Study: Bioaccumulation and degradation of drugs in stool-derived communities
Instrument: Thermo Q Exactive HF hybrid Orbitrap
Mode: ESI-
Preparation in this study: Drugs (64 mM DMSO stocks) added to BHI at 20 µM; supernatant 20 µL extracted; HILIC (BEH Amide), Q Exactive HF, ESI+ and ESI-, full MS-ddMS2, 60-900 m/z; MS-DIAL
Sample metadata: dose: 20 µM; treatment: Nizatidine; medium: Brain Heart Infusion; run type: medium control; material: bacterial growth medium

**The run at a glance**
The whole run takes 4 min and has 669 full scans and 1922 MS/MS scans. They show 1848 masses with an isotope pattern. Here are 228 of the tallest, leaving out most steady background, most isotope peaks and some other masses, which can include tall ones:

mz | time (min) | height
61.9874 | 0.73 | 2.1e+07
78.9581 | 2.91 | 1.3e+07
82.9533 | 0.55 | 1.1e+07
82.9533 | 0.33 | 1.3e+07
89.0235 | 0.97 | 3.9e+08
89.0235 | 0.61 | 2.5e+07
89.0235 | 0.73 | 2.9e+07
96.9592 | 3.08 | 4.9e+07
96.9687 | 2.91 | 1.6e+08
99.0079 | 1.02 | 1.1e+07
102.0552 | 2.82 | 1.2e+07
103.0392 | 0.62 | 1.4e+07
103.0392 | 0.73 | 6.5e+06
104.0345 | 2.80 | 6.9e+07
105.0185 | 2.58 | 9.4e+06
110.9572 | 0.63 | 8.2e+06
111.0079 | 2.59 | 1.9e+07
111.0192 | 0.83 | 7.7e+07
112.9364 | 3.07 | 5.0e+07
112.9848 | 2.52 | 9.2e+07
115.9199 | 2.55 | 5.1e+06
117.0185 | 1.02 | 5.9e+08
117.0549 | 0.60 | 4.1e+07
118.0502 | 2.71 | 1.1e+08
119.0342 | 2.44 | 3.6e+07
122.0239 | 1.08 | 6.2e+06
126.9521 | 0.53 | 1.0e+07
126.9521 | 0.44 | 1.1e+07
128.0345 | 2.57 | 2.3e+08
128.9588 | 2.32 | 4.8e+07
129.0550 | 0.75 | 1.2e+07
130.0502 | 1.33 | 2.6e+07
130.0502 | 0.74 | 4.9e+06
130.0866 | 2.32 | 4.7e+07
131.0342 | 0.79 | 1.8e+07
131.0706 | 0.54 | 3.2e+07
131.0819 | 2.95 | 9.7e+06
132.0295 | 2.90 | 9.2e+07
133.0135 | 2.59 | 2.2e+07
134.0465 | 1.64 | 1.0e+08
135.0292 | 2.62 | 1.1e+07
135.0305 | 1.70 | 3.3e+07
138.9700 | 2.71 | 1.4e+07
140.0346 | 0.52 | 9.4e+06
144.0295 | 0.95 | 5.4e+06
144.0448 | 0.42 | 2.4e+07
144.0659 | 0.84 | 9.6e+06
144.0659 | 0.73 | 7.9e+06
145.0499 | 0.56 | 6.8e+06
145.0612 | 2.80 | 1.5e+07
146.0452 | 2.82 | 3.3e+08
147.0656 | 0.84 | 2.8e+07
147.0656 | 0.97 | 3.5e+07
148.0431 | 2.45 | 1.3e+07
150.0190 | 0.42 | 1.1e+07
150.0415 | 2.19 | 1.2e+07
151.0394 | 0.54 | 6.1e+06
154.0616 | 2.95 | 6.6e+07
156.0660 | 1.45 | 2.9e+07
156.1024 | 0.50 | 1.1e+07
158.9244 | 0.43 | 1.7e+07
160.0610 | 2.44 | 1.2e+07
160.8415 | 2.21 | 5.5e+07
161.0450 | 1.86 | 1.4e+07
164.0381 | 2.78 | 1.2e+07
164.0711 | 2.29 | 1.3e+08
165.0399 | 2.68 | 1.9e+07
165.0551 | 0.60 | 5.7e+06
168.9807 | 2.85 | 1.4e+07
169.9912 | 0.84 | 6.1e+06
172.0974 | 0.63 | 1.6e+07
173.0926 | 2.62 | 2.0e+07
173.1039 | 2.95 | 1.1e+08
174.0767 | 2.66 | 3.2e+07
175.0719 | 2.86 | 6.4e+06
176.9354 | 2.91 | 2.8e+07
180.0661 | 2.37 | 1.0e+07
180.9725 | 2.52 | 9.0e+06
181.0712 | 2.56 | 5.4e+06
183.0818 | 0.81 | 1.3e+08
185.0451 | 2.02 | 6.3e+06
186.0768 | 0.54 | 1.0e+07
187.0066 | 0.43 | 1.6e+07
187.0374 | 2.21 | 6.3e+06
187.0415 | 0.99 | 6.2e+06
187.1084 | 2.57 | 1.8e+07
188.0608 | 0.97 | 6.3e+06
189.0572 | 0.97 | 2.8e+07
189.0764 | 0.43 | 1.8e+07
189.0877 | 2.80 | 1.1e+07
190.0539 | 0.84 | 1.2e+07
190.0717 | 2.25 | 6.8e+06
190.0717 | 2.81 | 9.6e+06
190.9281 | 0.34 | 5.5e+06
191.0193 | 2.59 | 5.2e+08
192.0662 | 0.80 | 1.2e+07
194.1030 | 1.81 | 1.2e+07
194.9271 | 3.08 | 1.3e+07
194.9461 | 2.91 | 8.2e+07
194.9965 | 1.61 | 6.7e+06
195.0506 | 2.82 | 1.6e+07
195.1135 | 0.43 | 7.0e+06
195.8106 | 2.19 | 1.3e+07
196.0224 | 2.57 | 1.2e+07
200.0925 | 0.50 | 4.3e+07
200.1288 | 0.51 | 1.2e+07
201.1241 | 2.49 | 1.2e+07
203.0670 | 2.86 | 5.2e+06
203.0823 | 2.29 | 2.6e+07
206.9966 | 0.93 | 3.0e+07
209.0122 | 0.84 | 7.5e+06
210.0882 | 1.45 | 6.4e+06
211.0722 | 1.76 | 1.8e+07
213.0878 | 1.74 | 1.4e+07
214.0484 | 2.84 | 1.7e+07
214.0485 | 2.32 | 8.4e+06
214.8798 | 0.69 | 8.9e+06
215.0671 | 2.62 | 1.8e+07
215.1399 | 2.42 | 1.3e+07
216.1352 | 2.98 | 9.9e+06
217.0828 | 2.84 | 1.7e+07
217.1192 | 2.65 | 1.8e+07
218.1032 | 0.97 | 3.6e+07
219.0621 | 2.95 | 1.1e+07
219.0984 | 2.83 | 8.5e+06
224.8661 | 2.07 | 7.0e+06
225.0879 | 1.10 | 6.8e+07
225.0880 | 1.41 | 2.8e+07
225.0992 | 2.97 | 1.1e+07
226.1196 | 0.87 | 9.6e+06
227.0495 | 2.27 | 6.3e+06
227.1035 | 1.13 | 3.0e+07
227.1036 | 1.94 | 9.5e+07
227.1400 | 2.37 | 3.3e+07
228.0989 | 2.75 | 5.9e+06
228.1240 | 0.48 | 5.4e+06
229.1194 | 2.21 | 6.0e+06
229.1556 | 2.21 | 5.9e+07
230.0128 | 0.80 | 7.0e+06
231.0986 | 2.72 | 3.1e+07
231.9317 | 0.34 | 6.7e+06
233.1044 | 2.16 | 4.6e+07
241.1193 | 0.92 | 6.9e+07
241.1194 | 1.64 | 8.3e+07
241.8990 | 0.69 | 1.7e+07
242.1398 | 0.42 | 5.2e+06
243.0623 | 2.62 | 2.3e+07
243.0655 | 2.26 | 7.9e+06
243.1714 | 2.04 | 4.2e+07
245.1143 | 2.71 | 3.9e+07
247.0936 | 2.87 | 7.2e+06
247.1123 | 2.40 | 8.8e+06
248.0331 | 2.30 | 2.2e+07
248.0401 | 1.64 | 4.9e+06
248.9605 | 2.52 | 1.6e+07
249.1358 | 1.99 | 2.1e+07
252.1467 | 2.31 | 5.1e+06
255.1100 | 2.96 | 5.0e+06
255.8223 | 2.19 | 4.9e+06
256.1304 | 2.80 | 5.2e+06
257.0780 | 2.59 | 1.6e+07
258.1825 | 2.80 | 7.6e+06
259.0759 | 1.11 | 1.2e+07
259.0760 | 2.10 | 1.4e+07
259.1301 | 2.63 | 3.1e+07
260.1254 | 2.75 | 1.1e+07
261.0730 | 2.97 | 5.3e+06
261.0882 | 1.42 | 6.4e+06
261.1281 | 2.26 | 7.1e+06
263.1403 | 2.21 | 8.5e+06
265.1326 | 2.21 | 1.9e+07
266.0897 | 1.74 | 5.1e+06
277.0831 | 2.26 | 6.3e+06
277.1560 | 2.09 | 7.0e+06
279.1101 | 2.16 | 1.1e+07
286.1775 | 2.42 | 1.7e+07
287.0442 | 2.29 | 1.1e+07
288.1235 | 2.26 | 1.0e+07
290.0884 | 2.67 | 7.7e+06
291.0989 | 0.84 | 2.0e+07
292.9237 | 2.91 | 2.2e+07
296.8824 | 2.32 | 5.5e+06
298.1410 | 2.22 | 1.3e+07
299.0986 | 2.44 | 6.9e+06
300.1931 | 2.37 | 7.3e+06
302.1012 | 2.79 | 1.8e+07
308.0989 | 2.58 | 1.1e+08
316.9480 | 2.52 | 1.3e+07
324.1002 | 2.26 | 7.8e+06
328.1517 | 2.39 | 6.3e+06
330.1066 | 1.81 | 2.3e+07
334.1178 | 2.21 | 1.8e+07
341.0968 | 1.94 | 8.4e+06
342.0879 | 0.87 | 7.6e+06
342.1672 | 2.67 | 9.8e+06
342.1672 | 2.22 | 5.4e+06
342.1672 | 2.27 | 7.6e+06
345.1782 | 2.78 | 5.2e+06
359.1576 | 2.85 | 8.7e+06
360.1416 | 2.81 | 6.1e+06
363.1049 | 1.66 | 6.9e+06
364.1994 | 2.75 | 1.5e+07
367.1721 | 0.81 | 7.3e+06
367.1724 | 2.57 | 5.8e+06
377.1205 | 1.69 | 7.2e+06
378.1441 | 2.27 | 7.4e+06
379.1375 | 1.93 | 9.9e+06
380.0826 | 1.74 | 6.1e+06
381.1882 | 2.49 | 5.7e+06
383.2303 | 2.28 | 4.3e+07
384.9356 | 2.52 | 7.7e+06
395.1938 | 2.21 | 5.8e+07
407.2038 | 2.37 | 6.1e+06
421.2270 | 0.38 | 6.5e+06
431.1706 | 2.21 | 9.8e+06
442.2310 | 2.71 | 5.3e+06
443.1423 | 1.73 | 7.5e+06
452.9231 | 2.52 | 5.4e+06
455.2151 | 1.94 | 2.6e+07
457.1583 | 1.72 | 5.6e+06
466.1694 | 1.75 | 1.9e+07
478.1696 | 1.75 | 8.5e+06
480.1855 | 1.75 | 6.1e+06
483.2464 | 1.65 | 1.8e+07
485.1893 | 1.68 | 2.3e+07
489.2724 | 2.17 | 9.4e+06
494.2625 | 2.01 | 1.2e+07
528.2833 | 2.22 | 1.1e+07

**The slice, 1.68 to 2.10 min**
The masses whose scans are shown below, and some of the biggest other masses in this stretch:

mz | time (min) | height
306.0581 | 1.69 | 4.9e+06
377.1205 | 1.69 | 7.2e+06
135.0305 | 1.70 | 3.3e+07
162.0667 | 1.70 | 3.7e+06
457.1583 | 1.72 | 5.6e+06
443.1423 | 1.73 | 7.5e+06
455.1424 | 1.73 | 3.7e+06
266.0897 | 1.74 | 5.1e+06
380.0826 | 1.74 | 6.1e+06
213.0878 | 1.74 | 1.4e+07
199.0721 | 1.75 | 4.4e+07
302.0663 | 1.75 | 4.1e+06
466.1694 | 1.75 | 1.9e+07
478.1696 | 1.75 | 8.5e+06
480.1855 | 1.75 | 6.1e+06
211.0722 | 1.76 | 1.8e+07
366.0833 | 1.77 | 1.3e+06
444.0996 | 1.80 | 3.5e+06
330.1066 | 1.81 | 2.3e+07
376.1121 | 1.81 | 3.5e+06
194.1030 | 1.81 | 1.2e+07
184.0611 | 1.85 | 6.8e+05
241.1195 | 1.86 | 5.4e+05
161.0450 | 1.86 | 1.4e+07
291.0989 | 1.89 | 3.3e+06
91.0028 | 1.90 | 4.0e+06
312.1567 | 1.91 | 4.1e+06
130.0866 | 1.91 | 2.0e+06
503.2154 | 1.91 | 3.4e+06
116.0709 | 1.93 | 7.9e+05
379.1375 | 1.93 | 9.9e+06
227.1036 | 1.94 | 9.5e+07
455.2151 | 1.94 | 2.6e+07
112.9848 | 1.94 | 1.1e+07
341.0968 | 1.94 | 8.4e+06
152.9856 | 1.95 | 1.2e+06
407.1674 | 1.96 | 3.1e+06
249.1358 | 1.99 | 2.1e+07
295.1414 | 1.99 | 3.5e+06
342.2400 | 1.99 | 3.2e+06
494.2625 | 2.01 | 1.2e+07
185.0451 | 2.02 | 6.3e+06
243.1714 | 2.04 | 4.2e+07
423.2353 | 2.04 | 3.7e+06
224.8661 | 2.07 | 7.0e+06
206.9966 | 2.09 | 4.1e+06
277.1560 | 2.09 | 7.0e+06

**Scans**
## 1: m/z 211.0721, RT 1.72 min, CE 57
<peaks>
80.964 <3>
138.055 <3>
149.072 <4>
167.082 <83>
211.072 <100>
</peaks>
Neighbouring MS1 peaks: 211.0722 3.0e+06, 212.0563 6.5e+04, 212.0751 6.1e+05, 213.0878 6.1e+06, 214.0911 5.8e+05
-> Likely formula C9H12N2O4 ([M-H]-, ion C9H11N2O4-).
Fragment ions:
- 138.055 C7H8NO2- loss of C2H3NO2
- 149.072 C8H9N2O- loss of CH2O3
- 167.082 C8H11N2O2- loss of CO2
- 211.072 C9H11N2O4- (precursor)

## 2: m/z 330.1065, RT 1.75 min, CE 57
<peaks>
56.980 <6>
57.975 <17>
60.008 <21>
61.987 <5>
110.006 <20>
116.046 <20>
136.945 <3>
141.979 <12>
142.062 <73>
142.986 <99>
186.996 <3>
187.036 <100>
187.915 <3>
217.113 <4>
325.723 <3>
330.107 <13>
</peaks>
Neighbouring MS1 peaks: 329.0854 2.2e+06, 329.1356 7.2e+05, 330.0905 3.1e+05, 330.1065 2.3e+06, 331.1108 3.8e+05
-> Level 2: nizatidine | C12H21N5O2S2 | [M-H]- | CNC(=C[N+](=O)[O-])NCCSCc1csc(CN(C)C)n1 Alternative with the same formula: CN=C(C[N+](=O)[O-])NCCSCc1csc(CN(C)C)n1. Class: Organoheterocyclic compounds > Azoles.
Fragment ions:
- 56.980 C2HS-
- 57.975 CNS-
- 60.008 CH2NO2-
- 110.006 C5H4NS-
- 116.046 C3H6N3O2-
- 141.979 C5H4NS2- loss of C7H16N4O2
- 142.062 C5H8N3O2- loss of C7H12N2S2
- 187.036 C7H11N2S2- loss of C5H9N3O2
- 330.107 C12H20N5O2S2- (precursor)

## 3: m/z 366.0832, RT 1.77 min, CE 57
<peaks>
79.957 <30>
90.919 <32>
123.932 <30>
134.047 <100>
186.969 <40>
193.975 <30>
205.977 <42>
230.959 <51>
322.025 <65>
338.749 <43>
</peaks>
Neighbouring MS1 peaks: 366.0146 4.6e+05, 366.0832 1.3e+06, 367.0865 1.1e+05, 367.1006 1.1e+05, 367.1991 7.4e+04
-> The ion is C12H21ClN5O2S2-. Another ion of the same compound would help confirm this.

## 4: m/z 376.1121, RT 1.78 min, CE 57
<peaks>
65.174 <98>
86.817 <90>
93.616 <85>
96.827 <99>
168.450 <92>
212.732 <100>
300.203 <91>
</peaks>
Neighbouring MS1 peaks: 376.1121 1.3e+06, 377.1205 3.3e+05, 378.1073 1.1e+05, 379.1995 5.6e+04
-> Elutes with scan 2, and together they fit one molecule, C12H21N5O2S2, as [M-H]- there and [M+HCOO]- here. That would make the ion C13H22N5O4S2-.

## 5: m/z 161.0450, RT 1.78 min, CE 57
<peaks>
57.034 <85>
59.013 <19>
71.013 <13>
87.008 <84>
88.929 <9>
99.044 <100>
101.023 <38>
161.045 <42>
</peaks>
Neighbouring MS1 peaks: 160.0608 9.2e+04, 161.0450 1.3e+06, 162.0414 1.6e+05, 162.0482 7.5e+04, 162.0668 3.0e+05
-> The ion is C6H9O5-.
Fragment ions:
- 57.034 C3H5O- loss of C3H4O4
- 59.013 C2H3O2- loss of C4H6O3
- 71.013 C3H3O2- loss of C3H6O3
- 87.008 C3H3O3- loss of C3H6O2
- 99.044 C5H7O2- loss of CH2O3
- 101.023 C4H5O3- loss of C2H4O2
- 161.045 C6H9O5- (precursor)

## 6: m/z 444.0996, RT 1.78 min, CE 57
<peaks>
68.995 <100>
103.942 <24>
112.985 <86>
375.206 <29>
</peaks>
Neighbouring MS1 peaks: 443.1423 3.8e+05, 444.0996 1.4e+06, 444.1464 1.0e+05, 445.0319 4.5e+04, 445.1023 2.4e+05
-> Appears at about the same time as scan 2, and the two masses fit one molecule, C12H21N5O2S2, as [M-H]- there and [M+CF3COO]- here. Likely nizatidine, CNC(=C[N+](=O)[O-])NCCSCc1csc(CN(C)C)n1 (C12H21N5O2S2, [M+CF3COO]-). Likely class: Azoles. Another ion of the same compound would help confirm this.
Fragment ions:
- 68.995 CF3-

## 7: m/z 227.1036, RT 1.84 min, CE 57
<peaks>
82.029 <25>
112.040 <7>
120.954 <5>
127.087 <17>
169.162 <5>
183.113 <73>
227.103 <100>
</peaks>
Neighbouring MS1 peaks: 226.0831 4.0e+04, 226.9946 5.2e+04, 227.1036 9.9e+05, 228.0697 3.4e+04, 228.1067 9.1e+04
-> The ion is C10H15N2O4-. Likely class: Carboxylic acids and derivatives.
Fragment ions:
- 82.029 C4H4NO- loss of C6H11NO3
- 112.040 C5H6NO2- loss of C5H9NO2
- 127.087 C6H11N2O- loss of C4H4O3
- 183.113 C9H15N2O2- loss of CO2
- 227.103 C10H15N2O4- (precursor)

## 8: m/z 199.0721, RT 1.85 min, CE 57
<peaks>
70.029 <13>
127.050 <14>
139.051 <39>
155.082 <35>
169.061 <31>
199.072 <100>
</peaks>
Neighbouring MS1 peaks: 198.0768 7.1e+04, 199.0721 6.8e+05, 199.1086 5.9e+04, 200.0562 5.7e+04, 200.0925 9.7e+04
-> The ion is C8H11N2O4-.
Fragment ions:
- 70.029 C3H4NO- loss of C5H7NO3
- 127.050 C5H7N2O2- loss of C3H4O2
- 139.051 C6H7N2O2- loss of C2H4O2
- 155.082 C7H11N2O2- loss of CO2
- 169.061 C7H9N2O3- loss of CH2O
- 199.072 C8H11N2O4- (precursor)

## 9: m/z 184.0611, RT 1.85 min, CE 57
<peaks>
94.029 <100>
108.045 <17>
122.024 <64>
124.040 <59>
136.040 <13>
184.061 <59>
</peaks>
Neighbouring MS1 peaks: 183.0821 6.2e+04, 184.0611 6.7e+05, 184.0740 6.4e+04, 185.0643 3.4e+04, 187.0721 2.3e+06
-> The ion is C8H10NO4-.
Fragment ions:
- 94.029 C5H4NO- loss of C3H6O3
- 108.045 C6H6NO- loss of C2H4O3
- 122.024 C6H4NO2- loss of C2H6O2
- 124.040 C6H6NO2- loss of C2H4O2
- 136.040 C7H6NO2- loss of CH4O2
- 184.061 C8H10NO4- (precursor)

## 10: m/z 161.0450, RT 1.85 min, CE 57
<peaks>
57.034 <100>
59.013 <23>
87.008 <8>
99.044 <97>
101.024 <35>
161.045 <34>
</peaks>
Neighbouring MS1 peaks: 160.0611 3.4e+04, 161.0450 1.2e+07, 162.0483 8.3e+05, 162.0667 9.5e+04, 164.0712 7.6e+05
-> The ion is C6H9O5-. Likely class: Fatty Acyls.
Fragment ions:
- 57.034 C3H5O- loss of C3H4O4
- 59.013 C2H3O2- loss of C4H6O3
- 87.008 C3H3O3- loss of C3H6O2
- 99.044 C5H7O2- loss of CH2O3
- 101.024 C4H5O3- loss of C2H4O2
- 161.045 C6H9O5- (precursor)

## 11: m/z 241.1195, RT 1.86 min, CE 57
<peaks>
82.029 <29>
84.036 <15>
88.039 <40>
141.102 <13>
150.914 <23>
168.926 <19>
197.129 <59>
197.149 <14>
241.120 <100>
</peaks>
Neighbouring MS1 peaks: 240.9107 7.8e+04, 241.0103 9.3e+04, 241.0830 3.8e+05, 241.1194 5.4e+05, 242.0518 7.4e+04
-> Likely formula C11H18N2O4 ([M-H]-, ion C11H17N2O4-). Likely class: Carboxylic acids and derivatives.
Candidates for C11H18N2O4 [M-H]-, with the chance of each:
- Pyroglutamylleucine, CC(C)CC(NC(=O)C1CCC(=O)N1)C(=O)O: 28%
- PyroglutamylIsoleucine, CCC(C)C(NC(=O)C1CCC(=O)N1)C(=O)O: 10%
- other: 62%
Fragment ions:
- 82.029 C4H4NO- loss of C7H13NO3
- 88.039 C3H6NO2- loss of C8H11NO2
- 141.102 C7H13N2O- loss of C4H4O3
- 197.129 C10H17N2O2- loss of CO2
- 241.120 C11H17N2O4- (precursor)

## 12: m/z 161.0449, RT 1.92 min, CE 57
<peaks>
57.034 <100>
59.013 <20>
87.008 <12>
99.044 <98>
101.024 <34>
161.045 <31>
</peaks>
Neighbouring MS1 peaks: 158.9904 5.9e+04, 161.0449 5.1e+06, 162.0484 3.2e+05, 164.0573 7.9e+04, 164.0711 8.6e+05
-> The ion is C6H9O5-. Likely class: Fatty Acyls.
Fragment ions:
- 57.034 C3H5O- loss of C3H4O4
- 59.013 C2H3O2- loss of C4H6O3
- 87.008 C3H3O3- loss of C3H6O2
- 99.044 C5H7O2- loss of CH2O3
- 101.024 C4H5O3- loss of C2H4O2
- 161.045 C6H9O5- (precursor)

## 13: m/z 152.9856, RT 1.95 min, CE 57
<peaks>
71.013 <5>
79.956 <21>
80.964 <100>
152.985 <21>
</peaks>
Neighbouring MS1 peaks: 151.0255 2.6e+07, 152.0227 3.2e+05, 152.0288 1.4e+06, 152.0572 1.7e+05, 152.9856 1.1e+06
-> Tentatively 3-Sulfopropanoic acid, O=C(O)CCS(=O)(=O)O (C3H6O5S, [M-H]-). Likely class: Organic sulfonic acids and derivatives.
Candidates for C3H6O5S [M-H]-, with the chance of each:
- 3-Sulfopropanoic acid, O=C(O)CCS(=O)(=O)O: 58%
- 3-hydroxy-2-oxopropane-1-sulfonic acid, O=C(CO)CS(=O)(=O)O: 5%
- other: 37%
Fragment ions:
- 71.013 C3H3O2- loss of H2O3S
- 80.964 HO3S- loss of C3H4O2
- 152.985 C3H5O5S- (precursor)

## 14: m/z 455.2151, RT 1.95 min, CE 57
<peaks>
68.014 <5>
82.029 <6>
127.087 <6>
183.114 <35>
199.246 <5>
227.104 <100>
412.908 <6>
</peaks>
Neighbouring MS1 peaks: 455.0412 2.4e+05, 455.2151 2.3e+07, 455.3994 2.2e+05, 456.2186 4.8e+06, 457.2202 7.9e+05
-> Appears at about the same time as scan 7, and the two masses fit one molecule, C10H16N2O4, as [M-H]- there and [2M-H]- here. That would make the ion C20H31N4O8-.
Fragment ions:
- 68.014 C3H2NO-
- 82.029 C4H4NO-
- 127.087 C6H11N2O-
- 183.114 C9H15N2O2-
- 227.104 C10H15N2O4-

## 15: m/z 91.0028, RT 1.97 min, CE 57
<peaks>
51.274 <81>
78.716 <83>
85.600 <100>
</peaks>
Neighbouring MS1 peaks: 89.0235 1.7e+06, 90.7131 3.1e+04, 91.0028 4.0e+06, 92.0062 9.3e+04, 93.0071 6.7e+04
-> Likely inorganic or metal-containing ion. This scan alone may not settle the call.

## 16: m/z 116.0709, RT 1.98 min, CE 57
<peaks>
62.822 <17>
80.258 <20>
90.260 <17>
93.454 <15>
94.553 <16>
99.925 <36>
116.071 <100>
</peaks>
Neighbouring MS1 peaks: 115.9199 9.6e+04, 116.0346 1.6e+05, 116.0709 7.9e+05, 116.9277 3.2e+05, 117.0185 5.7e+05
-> The ion is C5H10NO2-. This scan alone may not settle the call.

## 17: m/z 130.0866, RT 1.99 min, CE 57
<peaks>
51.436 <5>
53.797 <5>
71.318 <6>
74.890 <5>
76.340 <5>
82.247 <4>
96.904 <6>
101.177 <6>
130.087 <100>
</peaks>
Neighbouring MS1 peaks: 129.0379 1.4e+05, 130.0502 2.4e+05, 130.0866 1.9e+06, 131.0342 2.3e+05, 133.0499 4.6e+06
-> The ion is C6H12NO2-. May be an in-source fragment.

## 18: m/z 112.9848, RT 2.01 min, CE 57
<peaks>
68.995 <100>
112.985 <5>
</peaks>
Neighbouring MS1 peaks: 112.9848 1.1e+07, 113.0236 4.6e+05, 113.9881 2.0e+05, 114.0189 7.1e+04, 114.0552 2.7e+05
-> Likely Trifluoroacetic acid, O=C(O)C(F)(F)F (C2HF3O2, [M-H]-). Likely class: Carboxylic acids and derivatives. This scan alone may not settle the call.
Candidates for C2HF3O2 [M-H]-, with the chance of each:
- Trifluoroacetic acid, O=C(O)C(F)(F)F: 77%
- other: 23%
Fragment ions:
- 68.995 CF3- loss of CO2
- 112.985 C2F3O2- (precursor)

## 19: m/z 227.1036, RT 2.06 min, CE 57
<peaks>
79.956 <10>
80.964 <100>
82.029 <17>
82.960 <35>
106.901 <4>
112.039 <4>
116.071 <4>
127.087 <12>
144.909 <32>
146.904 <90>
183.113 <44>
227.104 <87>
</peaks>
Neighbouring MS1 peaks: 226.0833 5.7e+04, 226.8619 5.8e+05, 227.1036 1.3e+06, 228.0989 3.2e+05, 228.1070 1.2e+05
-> The ion is C10H15N2O4-. Some main peaks are unassigned, so the spectrum may be mixed.

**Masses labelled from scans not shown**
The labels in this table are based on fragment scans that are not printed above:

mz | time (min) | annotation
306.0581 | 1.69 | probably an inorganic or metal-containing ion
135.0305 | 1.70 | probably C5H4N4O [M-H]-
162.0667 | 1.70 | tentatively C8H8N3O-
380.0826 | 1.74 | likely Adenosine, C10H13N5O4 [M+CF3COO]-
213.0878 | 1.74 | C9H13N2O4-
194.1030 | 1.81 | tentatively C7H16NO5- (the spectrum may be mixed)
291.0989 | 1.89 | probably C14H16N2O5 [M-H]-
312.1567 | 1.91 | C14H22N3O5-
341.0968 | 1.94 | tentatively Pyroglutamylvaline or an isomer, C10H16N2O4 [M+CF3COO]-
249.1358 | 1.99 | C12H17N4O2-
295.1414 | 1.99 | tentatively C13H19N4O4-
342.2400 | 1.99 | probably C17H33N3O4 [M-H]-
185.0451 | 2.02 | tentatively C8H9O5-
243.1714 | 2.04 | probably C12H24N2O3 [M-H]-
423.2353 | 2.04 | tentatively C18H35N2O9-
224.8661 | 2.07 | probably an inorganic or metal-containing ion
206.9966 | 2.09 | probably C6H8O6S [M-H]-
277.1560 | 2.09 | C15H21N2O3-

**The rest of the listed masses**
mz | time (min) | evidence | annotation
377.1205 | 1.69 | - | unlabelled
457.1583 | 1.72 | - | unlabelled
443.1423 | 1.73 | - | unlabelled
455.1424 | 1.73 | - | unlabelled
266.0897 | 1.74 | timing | probably [M-H]- of the molecule that gives 380.0826 (likely Adenosine)
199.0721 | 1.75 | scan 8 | C8H11N2O4-
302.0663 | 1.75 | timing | probably [M+Cl]- of the molecule that gives 380.0826 (likely Adenosine)
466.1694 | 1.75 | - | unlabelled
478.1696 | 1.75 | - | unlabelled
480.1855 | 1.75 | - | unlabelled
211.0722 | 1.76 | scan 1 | probably C9H12N2O4 [M-H]-
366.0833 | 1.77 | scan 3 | probably C12H21ClN5O2S2-
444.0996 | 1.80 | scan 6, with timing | probably [M+CF3COO]- of the molecule that gives 330.1066 (putatively nizatidine or an isomer)
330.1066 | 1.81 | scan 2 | putatively nizatidine or an isomer, C12H21N5O2S2 [M-H]-
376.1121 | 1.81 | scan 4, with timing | probably [M+HCOO]- of the molecule that gives 330.1066 (putatively nizatidine or an isomer)
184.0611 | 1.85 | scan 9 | C8H10NO4-
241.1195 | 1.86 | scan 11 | probably C11H18N2O4 [M-H]-
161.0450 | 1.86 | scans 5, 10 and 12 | C6H9O5-
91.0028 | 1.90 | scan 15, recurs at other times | probably an inorganic or metal-containing ion (perhaps background, or a peak's tail)
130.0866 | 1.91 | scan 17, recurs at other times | probably C6H12NO2- (perhaps background, or a peak's tail)
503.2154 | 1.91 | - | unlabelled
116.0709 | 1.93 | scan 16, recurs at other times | probably C5H10NO2- (perhaps background, or a peak's tail)
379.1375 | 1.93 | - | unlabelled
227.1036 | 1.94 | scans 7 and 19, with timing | probably [M-H]- of the molecule that gives 341.0968 (tentatively Pyroglutamylvaline or an isomer)
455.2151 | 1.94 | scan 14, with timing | probably [2M-H]- of the molecule that gives 341.0968 (tentatively Pyroglutamylvaline or an isomer)
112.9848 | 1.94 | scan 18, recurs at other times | likely Trifluoroacetic acid, C2HF3O2 [M-H]-, usually a lab contaminant (perhaps background, or a peak's tail)
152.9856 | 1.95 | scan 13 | tentatively 3-Sulfopropanoic acid, C3H6O5S [M-H]-
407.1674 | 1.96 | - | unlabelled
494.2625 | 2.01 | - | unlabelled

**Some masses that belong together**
- At 1.74 min, 3 masses probably come from one molecule, likely Adenosine (C10H13N5O4): 380.0826 [M+CF3COO]-, 266.0897 [M-H]- and 302.0663 [M+Cl]-.
- At 1.81 min, 3 masses probably come from one molecule, putatively nizatidine or an isomer (C12H21N5O2S2): 330.1066 [M-H]-, 376.1121 [M+HCOO]- and 444.0996 [M+CF3COO]-.
- At 1.94 min, 3 masses probably come from one molecule, tentatively Pyroglutamylvaline or an isomer (C10H16N2O4): 341.0968 [M+CF3COO]-, 227.1036 [M-H]- and 455.2151 [2M-H]-.